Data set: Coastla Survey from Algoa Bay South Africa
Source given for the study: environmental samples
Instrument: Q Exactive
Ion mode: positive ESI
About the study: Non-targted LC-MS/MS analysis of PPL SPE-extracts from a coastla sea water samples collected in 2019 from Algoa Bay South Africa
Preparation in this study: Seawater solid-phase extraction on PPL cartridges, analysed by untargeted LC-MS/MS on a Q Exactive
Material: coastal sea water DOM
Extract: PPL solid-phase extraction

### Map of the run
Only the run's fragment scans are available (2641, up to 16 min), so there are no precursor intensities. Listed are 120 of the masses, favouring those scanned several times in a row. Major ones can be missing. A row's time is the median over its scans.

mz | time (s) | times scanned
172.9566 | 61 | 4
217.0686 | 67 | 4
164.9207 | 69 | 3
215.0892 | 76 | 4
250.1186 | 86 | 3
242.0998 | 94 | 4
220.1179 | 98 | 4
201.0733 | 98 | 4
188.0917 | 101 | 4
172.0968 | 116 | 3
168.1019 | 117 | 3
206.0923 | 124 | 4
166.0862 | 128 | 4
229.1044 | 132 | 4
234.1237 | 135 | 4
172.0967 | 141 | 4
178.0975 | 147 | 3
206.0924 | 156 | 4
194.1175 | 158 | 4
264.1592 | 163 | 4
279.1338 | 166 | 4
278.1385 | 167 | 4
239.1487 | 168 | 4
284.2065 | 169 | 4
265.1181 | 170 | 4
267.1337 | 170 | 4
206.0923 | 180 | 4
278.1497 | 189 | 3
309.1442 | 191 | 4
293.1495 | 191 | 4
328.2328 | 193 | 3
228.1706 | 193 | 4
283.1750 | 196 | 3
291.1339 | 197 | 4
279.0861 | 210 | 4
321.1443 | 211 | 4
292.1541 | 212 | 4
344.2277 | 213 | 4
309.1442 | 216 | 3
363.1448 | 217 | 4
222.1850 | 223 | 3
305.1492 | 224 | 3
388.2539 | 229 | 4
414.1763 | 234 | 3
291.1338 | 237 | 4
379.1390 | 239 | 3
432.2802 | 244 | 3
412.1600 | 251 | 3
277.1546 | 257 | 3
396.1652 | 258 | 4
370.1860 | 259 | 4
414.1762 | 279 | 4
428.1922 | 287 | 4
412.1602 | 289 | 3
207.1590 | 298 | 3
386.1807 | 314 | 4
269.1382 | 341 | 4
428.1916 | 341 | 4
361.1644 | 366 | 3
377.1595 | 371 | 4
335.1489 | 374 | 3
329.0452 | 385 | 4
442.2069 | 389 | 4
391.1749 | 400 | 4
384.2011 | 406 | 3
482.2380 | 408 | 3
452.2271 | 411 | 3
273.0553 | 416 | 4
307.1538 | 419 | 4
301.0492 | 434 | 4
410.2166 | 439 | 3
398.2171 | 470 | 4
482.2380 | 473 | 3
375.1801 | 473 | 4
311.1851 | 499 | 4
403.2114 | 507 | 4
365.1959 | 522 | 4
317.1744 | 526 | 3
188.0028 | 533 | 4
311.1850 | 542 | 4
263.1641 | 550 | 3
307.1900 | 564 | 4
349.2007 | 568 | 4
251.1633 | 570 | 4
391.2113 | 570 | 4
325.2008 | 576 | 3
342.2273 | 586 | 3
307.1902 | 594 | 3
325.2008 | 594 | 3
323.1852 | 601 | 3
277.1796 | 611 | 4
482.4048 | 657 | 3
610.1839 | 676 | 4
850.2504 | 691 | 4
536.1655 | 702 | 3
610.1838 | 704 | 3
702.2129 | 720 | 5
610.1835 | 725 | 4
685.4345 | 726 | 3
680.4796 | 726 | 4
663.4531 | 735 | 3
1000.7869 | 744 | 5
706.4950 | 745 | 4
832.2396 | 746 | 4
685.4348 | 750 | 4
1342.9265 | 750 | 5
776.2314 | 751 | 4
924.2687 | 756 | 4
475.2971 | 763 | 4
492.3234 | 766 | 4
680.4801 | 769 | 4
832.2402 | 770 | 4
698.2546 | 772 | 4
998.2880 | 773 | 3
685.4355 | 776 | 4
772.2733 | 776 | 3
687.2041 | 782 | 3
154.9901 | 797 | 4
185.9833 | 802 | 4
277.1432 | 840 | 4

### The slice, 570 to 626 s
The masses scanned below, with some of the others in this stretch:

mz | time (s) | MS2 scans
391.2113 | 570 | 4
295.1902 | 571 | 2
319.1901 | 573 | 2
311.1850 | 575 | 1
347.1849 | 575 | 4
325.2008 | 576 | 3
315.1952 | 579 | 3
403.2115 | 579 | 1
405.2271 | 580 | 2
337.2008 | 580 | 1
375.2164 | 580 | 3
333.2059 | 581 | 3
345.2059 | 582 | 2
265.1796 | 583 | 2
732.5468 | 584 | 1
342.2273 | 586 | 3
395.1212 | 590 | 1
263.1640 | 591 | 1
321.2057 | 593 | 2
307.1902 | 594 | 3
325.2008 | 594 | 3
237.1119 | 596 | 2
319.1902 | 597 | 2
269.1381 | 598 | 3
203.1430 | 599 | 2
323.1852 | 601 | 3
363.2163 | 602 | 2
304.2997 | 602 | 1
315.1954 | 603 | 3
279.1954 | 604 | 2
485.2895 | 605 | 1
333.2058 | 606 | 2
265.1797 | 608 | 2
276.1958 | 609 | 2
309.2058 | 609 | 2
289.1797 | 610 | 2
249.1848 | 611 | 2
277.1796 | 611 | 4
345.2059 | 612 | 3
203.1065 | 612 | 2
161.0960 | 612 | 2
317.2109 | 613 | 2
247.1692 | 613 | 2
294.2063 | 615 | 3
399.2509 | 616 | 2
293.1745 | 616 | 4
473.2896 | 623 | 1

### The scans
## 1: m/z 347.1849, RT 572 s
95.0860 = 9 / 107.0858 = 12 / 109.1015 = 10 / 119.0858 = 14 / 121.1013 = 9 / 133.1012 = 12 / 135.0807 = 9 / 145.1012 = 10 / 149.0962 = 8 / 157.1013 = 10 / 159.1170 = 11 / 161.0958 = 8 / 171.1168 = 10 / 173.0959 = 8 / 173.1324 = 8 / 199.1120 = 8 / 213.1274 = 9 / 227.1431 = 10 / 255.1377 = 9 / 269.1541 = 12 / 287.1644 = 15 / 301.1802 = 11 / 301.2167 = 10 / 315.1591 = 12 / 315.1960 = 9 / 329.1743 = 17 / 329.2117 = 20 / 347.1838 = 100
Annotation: Ion formula C20H27O5+; adduct and structure open.
Peak formulas, by exact mass: 95.0860 C7H11+; 107.0858 C8H11+; 109.1015 C8H13+; 119.0858 C9H11+; 171.1168 C13H15+; 173.1324 C13H17+; 199.1120 C14H15O+; 213.1274 C15H17O+; 227.1431 C16H19O+; 255.1377 C17H19O2+; 269.1541 C18H21O2+; 287.1644 C18H23O3+; 301.1802 C19H25O3+; 315.1591 C19H23O4+; 329.1743 C20H25O4+; 347.1838 C20H27O5+ precursor

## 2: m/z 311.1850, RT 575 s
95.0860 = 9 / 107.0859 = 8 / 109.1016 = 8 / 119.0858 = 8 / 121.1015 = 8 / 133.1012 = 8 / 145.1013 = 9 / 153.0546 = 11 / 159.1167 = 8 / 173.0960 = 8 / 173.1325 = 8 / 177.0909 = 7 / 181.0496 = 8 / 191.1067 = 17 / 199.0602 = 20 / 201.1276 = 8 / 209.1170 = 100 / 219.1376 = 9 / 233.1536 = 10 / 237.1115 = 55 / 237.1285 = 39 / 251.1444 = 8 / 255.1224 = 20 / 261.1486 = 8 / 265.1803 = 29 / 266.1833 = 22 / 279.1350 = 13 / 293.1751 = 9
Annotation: Likely formula C17H26O5 ([M+H]+, ion C17H27O5+).
Peak formulas, by exact mass: 95.0860 C7H11+; 107.0859 C8H11+; 109.1016 C8H13+; 119.0858 C9H11+; 153.0546 C8H9O3+; 173.1325 C13H17+; 177.0909 C11H13O2+; 181.0496 C9H9O4+; 191.1067 C12H15O2+; 199.0602 C9H11O5+; 201.1276 C14H17O+; 209.1170 C12H17O3+; 219.1376 C14H19O2+; 233.1536 C15H21O2+; 237.1115 C13H17O4+; 255.1224 C13H19O5+; 261.1486 C16H21O3+; 265.1803 C16H25O3+; 293.1751 C17H25O4+

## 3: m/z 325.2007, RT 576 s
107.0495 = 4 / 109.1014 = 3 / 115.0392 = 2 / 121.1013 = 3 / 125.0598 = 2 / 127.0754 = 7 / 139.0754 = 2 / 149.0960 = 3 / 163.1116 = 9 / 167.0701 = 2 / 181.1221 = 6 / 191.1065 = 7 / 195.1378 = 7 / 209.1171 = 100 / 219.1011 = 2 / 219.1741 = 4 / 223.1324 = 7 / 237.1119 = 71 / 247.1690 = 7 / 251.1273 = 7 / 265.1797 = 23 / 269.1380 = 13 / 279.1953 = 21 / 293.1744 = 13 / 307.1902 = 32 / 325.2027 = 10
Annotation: Ion formula C18H29O5+; adduct and structure open.
Peak formulas, by exact mass: 127.0754 C7H11O2+; 163.1116 C11H15O+; 181.1221 C11H17O2+; 191.1065 C12H15O2+; 195.1378 C12H19O2+; 209.1171 C12H17O3+; 223.1324 C13H19O3+; 237.1119 C13H17O4+; 247.1690 C16H23O2+; 251.1273 C14H19O4+; 265.1797 C16H25O3+; 269.1380 C14H21O5+; 279.1953 C17H27O3+; 293.1744 C17H25O4+; 307.1902 C18H27O4+; 325.2027 C18H29O5+ precursor

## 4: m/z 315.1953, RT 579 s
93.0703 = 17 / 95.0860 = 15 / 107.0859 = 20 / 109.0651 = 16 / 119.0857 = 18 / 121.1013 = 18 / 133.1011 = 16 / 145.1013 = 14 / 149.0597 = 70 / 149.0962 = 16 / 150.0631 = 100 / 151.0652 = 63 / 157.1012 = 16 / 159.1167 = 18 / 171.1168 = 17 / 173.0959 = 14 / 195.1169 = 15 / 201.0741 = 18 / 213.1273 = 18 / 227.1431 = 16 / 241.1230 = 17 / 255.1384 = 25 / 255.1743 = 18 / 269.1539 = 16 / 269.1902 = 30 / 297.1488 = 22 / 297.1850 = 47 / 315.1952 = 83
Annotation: Ion formula C20H27O3+; adduct and structure open.
Peak formulas, by exact mass: 93.0703 C7H9+; 95.0860 C7H11+; 107.0859 C8H11+; 109.0651 C7H9O+; 119.0857 C9H11+; 149.0597 C9H9O2+; 171.1168 C13H15+; 195.1169 C15H15+; 213.1273 C15H17O+; 227.1431 C16H19O+; 241.1230 C16H17O2+; 255.1384 C17H19O2+; 255.1743 C18H23O+; 269.1539 C18H21O2+; 269.1902 C19H25O+; 297.1850 C20H25O2+; 315.1952 C20H27O3+ precursor

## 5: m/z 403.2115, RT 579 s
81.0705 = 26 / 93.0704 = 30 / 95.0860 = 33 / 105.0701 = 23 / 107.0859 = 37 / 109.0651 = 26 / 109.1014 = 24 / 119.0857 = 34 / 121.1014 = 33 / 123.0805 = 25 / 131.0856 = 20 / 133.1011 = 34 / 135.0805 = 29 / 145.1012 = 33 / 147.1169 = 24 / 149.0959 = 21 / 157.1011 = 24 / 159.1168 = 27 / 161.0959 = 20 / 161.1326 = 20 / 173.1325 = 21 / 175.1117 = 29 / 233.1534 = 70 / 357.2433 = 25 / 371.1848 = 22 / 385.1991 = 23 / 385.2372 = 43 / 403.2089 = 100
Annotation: Neutral losses: CH4O to 371.1848. Low-mass fragments fit 173.1325 C13H17+, 161.1326 C12H17+, 147.1169 C11H15+, 131.0856 C10H11+, 119.0857 C9H11+, 109.1014 C8H13+, 109.0651 C7H9O+, 107.0859 C8H11+, 105.0701 C8H9+, 95.0860 C7H11+, 93.0704 C7H9+. Formula: undetermined. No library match.

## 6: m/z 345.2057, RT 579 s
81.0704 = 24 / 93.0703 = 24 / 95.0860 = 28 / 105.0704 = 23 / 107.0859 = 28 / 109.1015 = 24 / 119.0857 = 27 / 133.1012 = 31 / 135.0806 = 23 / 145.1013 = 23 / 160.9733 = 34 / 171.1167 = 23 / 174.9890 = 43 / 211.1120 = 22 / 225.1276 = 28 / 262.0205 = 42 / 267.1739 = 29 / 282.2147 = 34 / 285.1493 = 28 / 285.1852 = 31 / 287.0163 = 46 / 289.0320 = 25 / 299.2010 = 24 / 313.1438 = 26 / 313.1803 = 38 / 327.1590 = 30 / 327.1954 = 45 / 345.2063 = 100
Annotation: Best ion formula, uncertain: C21H29O4+.
Peak formulas, by exact mass: 81.0704 C6H9+; 93.0703 C7H9+; 95.0860 C7H11+; 105.0704 C8H9+; 107.0859 C8H11+; 109.1015 C8H13+; 119.0857 C9H11+; 171.1167 C13H15+; 211.1120 C15H15O+; 225.1276 C16H17O+; 267.1739 C19H23O+; 285.1493 C18H21O3+; 285.1852 C19H25O2+; 299.2010 C20H27O2+; 313.1803 C20H25O3+; 327.1954 C21H27O3+; 345.2063 C21H29O4+ precursor

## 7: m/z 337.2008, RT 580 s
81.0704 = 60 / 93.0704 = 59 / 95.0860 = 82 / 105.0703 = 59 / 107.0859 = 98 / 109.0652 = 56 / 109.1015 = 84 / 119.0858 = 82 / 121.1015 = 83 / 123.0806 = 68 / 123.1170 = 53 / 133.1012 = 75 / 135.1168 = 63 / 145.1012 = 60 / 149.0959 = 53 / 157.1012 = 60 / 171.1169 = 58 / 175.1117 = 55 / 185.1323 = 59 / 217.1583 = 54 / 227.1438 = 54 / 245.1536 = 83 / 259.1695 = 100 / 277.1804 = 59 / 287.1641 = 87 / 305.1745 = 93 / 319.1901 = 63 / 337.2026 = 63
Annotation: Ion formula C19H29O5+; adduct and structure open.
Peak formulas, by exact mass: 81.0704 C6H9+; 93.0704 C7H9+; 95.0860 C7H11+; 105.0703 C8H9+; 107.0859 C8H11+; 109.0652 C7H9O+; 109.1015 C8H13+; 119.0858 C9H11+; 123.1170 C9H15+; 135.1168 C10H15+; 171.1169 C13H15+; 175.1117 C12H15O+; 185.1323 C14H17+; 217.1583 C15H21O+; 227.1438 C16H19O+; 245.1536 C16H21O2+; 259.1695 C17H23O2+; 277.1804 C17H25O3+; 287.1641 C18H23O3+; 305.1745 C18H25O4+; 319.1901 C19H27O4+; 337.2026 C19H29O5+ precursor

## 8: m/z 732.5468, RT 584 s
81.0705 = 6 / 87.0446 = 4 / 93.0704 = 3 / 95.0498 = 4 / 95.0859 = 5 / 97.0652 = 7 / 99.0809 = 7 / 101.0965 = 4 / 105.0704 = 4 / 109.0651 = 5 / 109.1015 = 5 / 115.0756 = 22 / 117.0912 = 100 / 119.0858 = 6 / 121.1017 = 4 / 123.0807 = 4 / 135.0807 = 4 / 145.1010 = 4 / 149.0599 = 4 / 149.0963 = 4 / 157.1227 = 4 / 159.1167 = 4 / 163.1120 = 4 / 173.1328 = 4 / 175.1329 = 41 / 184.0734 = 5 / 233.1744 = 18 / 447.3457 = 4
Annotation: Tentatively PPG (12), CC(O)COC(C)COC(C)COC(C)COC(C)COC(C)COC(C)COC(C)COC(C)COC(C)COC(C)COC(C)CO (C36H74O13, [M+NH4]+).
Peak formulas, by exact mass: 81.0705 C6H9+; 95.0498 C6H7O+; 95.0859 C7H11+; 97.0652 C6H9O+; 99.0809 C6H11O+; 101.0965 C6H13O+; 109.0651 C7H9O+; 109.1015 C8H13+; 115.0756 C6H11O2+; 117.0912 C6H13O2+; 119.0858 C9H11+; 163.1120 C11H15O+; 175.1329 C9H19O3+; 233.1744 C12H25O4+
Possible structures for C36H74O13 [M+NH4]+ (probability): PPG (12), CC(O)COC(C)COC(C)COC(C)COC(C)COC(C)COC(C)COC(C)COC(C)COC(C)COC(C)COC(C)CO 66%; OCCCOCCCOCCCOCCCOCCCOCCCOCCCOCCCOCCCOCCCOCCCOCCCO 5%; other 29%

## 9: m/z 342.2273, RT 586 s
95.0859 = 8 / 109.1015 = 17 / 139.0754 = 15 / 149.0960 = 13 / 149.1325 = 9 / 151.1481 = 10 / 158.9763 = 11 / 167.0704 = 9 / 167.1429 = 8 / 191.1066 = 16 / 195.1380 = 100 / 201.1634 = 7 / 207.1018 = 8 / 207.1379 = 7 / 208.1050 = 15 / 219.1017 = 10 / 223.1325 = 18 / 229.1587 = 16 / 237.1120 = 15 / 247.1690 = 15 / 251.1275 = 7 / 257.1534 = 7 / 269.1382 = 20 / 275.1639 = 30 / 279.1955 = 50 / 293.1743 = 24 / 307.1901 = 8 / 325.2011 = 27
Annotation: Likely formula C18H28O5 ([M+NH4]+, ion C18H32NO5+).
Peak formulas, by exact mass: 95.0859 C7H11+; 109.1015 C8H13+; 139.0754 C8H11O2+; 149.1325 C11H17+; 151.1481 C11H19+; 167.0704 C9H11O3+; 167.1429 C11H19O+; 195.1380 C12H19O2+; 201.1634 C15H21+; 207.1379 C13H19O2+; 223.1325 C13H19O3+; 229.1587 C16H21O+; 247.1690 C16H23O2+; 257.1534 C17H21O2+; 269.1382 C14H21O5+; 275.1639 C17H23O3+; 279.1955 C17H27O3+; 293.1743 C17H25O4+; 307.1901 C18H27O4+; 325.2011 C18H29O5+

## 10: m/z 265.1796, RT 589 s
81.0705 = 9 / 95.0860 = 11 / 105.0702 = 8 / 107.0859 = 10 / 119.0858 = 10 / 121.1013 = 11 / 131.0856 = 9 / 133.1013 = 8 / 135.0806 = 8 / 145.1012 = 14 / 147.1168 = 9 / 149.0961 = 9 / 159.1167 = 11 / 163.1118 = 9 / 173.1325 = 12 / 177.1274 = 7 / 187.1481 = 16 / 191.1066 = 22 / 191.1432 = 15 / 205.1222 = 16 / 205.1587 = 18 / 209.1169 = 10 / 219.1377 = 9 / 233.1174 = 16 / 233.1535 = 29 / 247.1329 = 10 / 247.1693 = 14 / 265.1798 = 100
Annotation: Likely formula C16H24O3 ([M+H]+, ion C16H25O3+).
Peak formulas, by exact mass: 81.0705 C6H9+; 95.0860 C7H11+; 105.0702 C8H9+; 107.0859 C8H11+; 119.0858 C9H11+; 131.0856 C10H11+; 147.1168 C11H15+; 163.1118 C11H15O+; 173.1325 C13H17+; 177.1274 C12H17O+; 187.1481 C14H19+; 191.1066 C12H15O2+; 191.1432 C13H19O+; 205.1222 C13H17O2+; 205.1587 C14H21O+; 209.1169 C12H17O3+; 219.1377 C14H19O2+; 233.1535 C15H21O2+; 247.1693 C16H23O2+; 265.1798 C16H25O3+ precursor

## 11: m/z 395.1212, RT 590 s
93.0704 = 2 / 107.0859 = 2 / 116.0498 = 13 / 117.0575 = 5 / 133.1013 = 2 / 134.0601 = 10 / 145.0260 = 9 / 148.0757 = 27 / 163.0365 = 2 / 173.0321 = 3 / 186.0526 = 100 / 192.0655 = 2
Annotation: Trifloxystrobin CGA 321113, C19H17F3N2O4, [M+H]+, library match (level 2). SMILES c1ccc(CON=C(C)c2cccc(C(F)(F)F)c2)c(C(=NOC)C(=O)O)c1 A positional isomer or stereoisomer could give the same spectrum.
Peak formulas, by exact mass: 134.0601 C8H8NO+; 145.0260 C7H4F3+; 148.0757 C9H10NO+; 173.0321 C7H4F3N2+; 186.0526 C9H7F3N+; 192.0655 C10H10NO3+

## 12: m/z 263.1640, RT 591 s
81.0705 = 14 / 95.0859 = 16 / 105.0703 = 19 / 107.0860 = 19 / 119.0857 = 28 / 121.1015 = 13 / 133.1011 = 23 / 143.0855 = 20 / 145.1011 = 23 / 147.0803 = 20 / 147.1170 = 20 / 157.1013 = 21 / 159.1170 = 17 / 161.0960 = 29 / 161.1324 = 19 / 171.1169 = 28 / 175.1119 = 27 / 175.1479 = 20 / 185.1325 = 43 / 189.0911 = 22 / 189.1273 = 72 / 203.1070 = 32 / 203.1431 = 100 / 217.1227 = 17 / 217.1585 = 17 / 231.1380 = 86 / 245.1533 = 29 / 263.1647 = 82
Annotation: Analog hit: Damsin | C=C1C(=O)OC2C1CCC(C)C1CCC(=O)C12C | [M+H]+ | delta +14.0157 | +CH2. That gives C16H22O3 ([M+H]+). Probably one more CH2 (methylated form or homolog); the site is not known. The scaffold is a hypothesis.
Peak formulas, by exact mass: 81.0705 C6H9+; 95.0859 C7H11+; 105.0703 C8H9+; 107.0860 C8H11+; 119.0857 C9H11+; 143.0855 C11H11+; 147.0803 C10H11O+; 147.1170 C11H15+; 161.1324 C12H17+; 171.1169 C13H15+; 175.1119 C12H15O+; 175.1479 C13H19+; 185.1325 C14H17+; 189.0911 C12H13O2+; 189.1273 C13H17O+; 203.1070 C13H15O2+; 203.1431 C14H19O+; 217.1585 C15H21O+; 231.1380 C15H19O2+; 245.1533 C16H21O2+; 263.1647 C16H23O3+ precursor

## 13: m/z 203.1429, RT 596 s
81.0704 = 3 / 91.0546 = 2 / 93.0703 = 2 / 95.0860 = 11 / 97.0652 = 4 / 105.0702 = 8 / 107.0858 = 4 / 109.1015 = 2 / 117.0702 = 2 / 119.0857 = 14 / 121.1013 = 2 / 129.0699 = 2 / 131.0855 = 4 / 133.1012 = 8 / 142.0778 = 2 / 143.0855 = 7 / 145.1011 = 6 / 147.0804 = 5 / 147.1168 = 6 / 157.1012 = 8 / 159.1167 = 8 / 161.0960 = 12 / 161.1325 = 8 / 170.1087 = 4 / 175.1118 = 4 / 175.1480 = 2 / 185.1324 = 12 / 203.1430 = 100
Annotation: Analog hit: 3-(2-methylpropyl)-3a,4,5,6-tetrahydro-2-benzofuran-1(3h)-one | CC(C)CC1OC(=O)C2=CCCCC21 | [M+H-H2O]+ | delta +26.0157 | +C2H2. Ion formula C14H19O+. Most simply C2H2 more (two carbons and a double bond), position undetermined. Treat the relationship as a lead only.
Peak formulas, by exact mass: 81.0704 C6H9+; 91.0546 C7H7+; 93.0703 C7H9+; 95.0860 C7H11+; 97.0652 C6H9O+; 105.0702 C8H9+; 107.0858 C8H11+; 109.1015 C8H13+; 117.0702 C9H9+; 119.0857 C9H11+; 129.0699 C10H9+; 131.0855 C10H11+; 143.0855 C11H11+; 147.0804 C10H11O+; 147.1168 C11H15+; 161.1325 C12H17+; 170.1087 C13H14+•; 175.1118 C12H15O+; 175.1480 C13H19+; 185.1324 C14H17+; 203.1430 C14H19O+ precursor

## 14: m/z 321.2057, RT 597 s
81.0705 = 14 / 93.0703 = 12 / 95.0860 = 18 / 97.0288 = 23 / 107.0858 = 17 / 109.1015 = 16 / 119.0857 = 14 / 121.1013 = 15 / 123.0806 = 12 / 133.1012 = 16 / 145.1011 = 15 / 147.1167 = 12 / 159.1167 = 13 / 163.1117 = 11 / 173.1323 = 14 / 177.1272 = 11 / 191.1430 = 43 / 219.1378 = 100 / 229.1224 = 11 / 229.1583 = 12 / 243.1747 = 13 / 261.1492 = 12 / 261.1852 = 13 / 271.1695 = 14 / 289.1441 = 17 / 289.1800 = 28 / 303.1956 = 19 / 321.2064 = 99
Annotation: Ion formula C19H29O4+; adduct and structure open.
Peak formulas, by exact mass: 81.0705 C6H9+; 93.0703 C7H9+; 95.0860 C7H11+; 97.0288 C5H5O2+; 107.0858 C8H11+; 109.1015 C8H13+; 119.0857 C9H11+; 147.1167 C11H15+; 163.1117 C11H15O+; 173.1323 C13H17+; 177.1272 C12H17O+; 191.1430 C13H19O+; 219.1378 C14H19O2+; 229.1583 C16H21O+; 243.1747 C17H23O+; 261.1492 C16H21O3+; 261.1852 C17H25O2+; 271.1695 C18H23O2+; 289.1800 C18H25O3+; 303.1956 C19H27O3+; 321.2064 C19H29O4+ precursor

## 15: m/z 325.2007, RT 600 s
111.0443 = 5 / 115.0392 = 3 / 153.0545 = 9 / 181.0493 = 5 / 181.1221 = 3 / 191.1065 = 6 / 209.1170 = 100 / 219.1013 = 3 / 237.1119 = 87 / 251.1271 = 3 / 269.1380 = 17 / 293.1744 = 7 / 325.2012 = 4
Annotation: Best ion formula, uncertain: C18H29O5+.
Peak formulas, by exact mass: 111.0443 C6H7O2+; 153.0545 C8H9O3+; 181.0493 C9H9O4+; 191.1065 C12H15O2+; 209.1170 C12H17O3+; 237.1119 C13H17O4+; 269.1380 C14H21O5+; 293.1744 C17H25O4+; 325.2012 C18H29O5+ precursor

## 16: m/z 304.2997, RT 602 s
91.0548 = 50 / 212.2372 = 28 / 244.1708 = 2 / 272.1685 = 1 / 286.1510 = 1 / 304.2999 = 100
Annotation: Ion formula C21H38N+; adduct and structure open.
Peak formulas, by exact mass: 91.0548 C7H7+; 212.2372 C14H30N+; 304.2999 C21H38N+ precursor

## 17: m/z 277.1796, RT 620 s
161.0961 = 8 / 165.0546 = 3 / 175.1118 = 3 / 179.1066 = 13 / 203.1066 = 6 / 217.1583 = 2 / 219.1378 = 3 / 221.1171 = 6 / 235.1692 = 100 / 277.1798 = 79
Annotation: Ion formula C17H25O3+; adduct and structure open.
Peak formulas, by exact mass: 179.1066 C11H15O2+; 203.1066 C13H15O2+; 221.1171 C13H17O3+; 235.1692 C15H23O2+; 277.1798 C17H25O3+ precursor

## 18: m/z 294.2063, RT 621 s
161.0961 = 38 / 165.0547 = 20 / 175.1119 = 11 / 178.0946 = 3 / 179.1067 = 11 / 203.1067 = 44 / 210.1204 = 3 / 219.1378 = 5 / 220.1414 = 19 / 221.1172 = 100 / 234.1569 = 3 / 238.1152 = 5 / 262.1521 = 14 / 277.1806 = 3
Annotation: Ion formula C17H28NO3+; adduct and structure open.
Peak formulas, by exact mass: 165.0547 C9H9O3+; 175.1119 C12H15O+; 179.1067 C11H15O2+; 219.1378 C14H19O2+; 221.1172 C13H17O3+

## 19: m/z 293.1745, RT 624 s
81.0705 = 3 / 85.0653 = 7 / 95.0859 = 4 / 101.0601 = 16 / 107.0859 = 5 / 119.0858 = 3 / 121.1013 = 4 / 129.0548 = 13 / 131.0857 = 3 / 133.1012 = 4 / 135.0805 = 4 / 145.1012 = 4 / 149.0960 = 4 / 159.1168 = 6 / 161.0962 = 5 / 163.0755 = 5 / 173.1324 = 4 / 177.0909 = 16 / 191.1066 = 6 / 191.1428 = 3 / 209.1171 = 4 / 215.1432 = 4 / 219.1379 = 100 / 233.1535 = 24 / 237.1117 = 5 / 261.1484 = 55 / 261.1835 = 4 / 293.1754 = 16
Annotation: Ion formula C17H25O4+; adduct and structure open.
Peak formulas, by exact mass: 85.0653 C5H9O+; 95.0859 C7H11+; 101.0601 C5H9O2+; 107.0859 C8H11+; 129.0548 C6H9O3+; 163.0755 C10H11O2+; 173.1324 C13H17+; 177.0909 C11H13O2+; 191.1066 C12H15O2+; 209.1171 C12H17O3+; 215.1432 C15H19O+; 219.1379 C14H19O2+; 233.1535 C15H21O2+; 237.1117 C13H17O4+; 261.1484 C16H21O3+; 293.1754 C17H25O4+ precursor

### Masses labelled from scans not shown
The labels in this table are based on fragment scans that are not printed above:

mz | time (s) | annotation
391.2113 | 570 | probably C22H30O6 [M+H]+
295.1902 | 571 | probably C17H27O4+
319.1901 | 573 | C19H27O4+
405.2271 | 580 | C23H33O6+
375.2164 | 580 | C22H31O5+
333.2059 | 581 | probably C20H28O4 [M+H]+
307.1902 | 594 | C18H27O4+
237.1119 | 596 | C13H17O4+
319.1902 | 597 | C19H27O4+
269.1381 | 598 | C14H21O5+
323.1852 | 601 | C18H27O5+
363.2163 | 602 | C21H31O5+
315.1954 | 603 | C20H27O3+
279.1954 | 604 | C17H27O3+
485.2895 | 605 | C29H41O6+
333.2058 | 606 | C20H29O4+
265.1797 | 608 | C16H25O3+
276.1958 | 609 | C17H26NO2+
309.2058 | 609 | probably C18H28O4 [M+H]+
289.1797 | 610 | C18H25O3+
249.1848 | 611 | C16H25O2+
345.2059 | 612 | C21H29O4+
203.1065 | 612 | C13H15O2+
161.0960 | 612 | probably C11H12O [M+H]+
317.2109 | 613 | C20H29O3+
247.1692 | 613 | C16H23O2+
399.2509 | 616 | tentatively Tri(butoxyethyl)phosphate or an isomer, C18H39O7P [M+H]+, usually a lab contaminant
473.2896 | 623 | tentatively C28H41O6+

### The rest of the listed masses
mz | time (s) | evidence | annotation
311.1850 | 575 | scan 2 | probably C17H26O5 [M+H]+
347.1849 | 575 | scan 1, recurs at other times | C20H27O5+ (perhaps background, or a peak's tail)
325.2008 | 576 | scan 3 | C18H29O5+
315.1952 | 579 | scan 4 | C20H27O3+
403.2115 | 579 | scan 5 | no label
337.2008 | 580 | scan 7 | C19H29O5+
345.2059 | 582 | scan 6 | tentatively C21H29O4+
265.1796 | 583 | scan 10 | probably C16H24O3 [M+H]+
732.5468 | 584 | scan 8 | tentatively PPG (12), C36H74O13 [M+NH4]+, usually a lab contaminant
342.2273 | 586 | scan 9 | probably C18H28O5 [M+NH4]+
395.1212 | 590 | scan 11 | putatively Trifloxystrobin CGA 321113, C19H17F3N2O4 [M+H]+
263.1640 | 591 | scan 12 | probably C16H22O3 [M+H]+
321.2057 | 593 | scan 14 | C19H29O4+
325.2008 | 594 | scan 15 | tentatively C18H29O5+
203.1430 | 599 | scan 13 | C14H19O+
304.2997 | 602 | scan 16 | C21H38N+
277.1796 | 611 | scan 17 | C17H25O3+
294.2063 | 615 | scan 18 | C17H28NO3+
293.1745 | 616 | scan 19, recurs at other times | C17H25O4+ (perhaps background, or a peak's tail)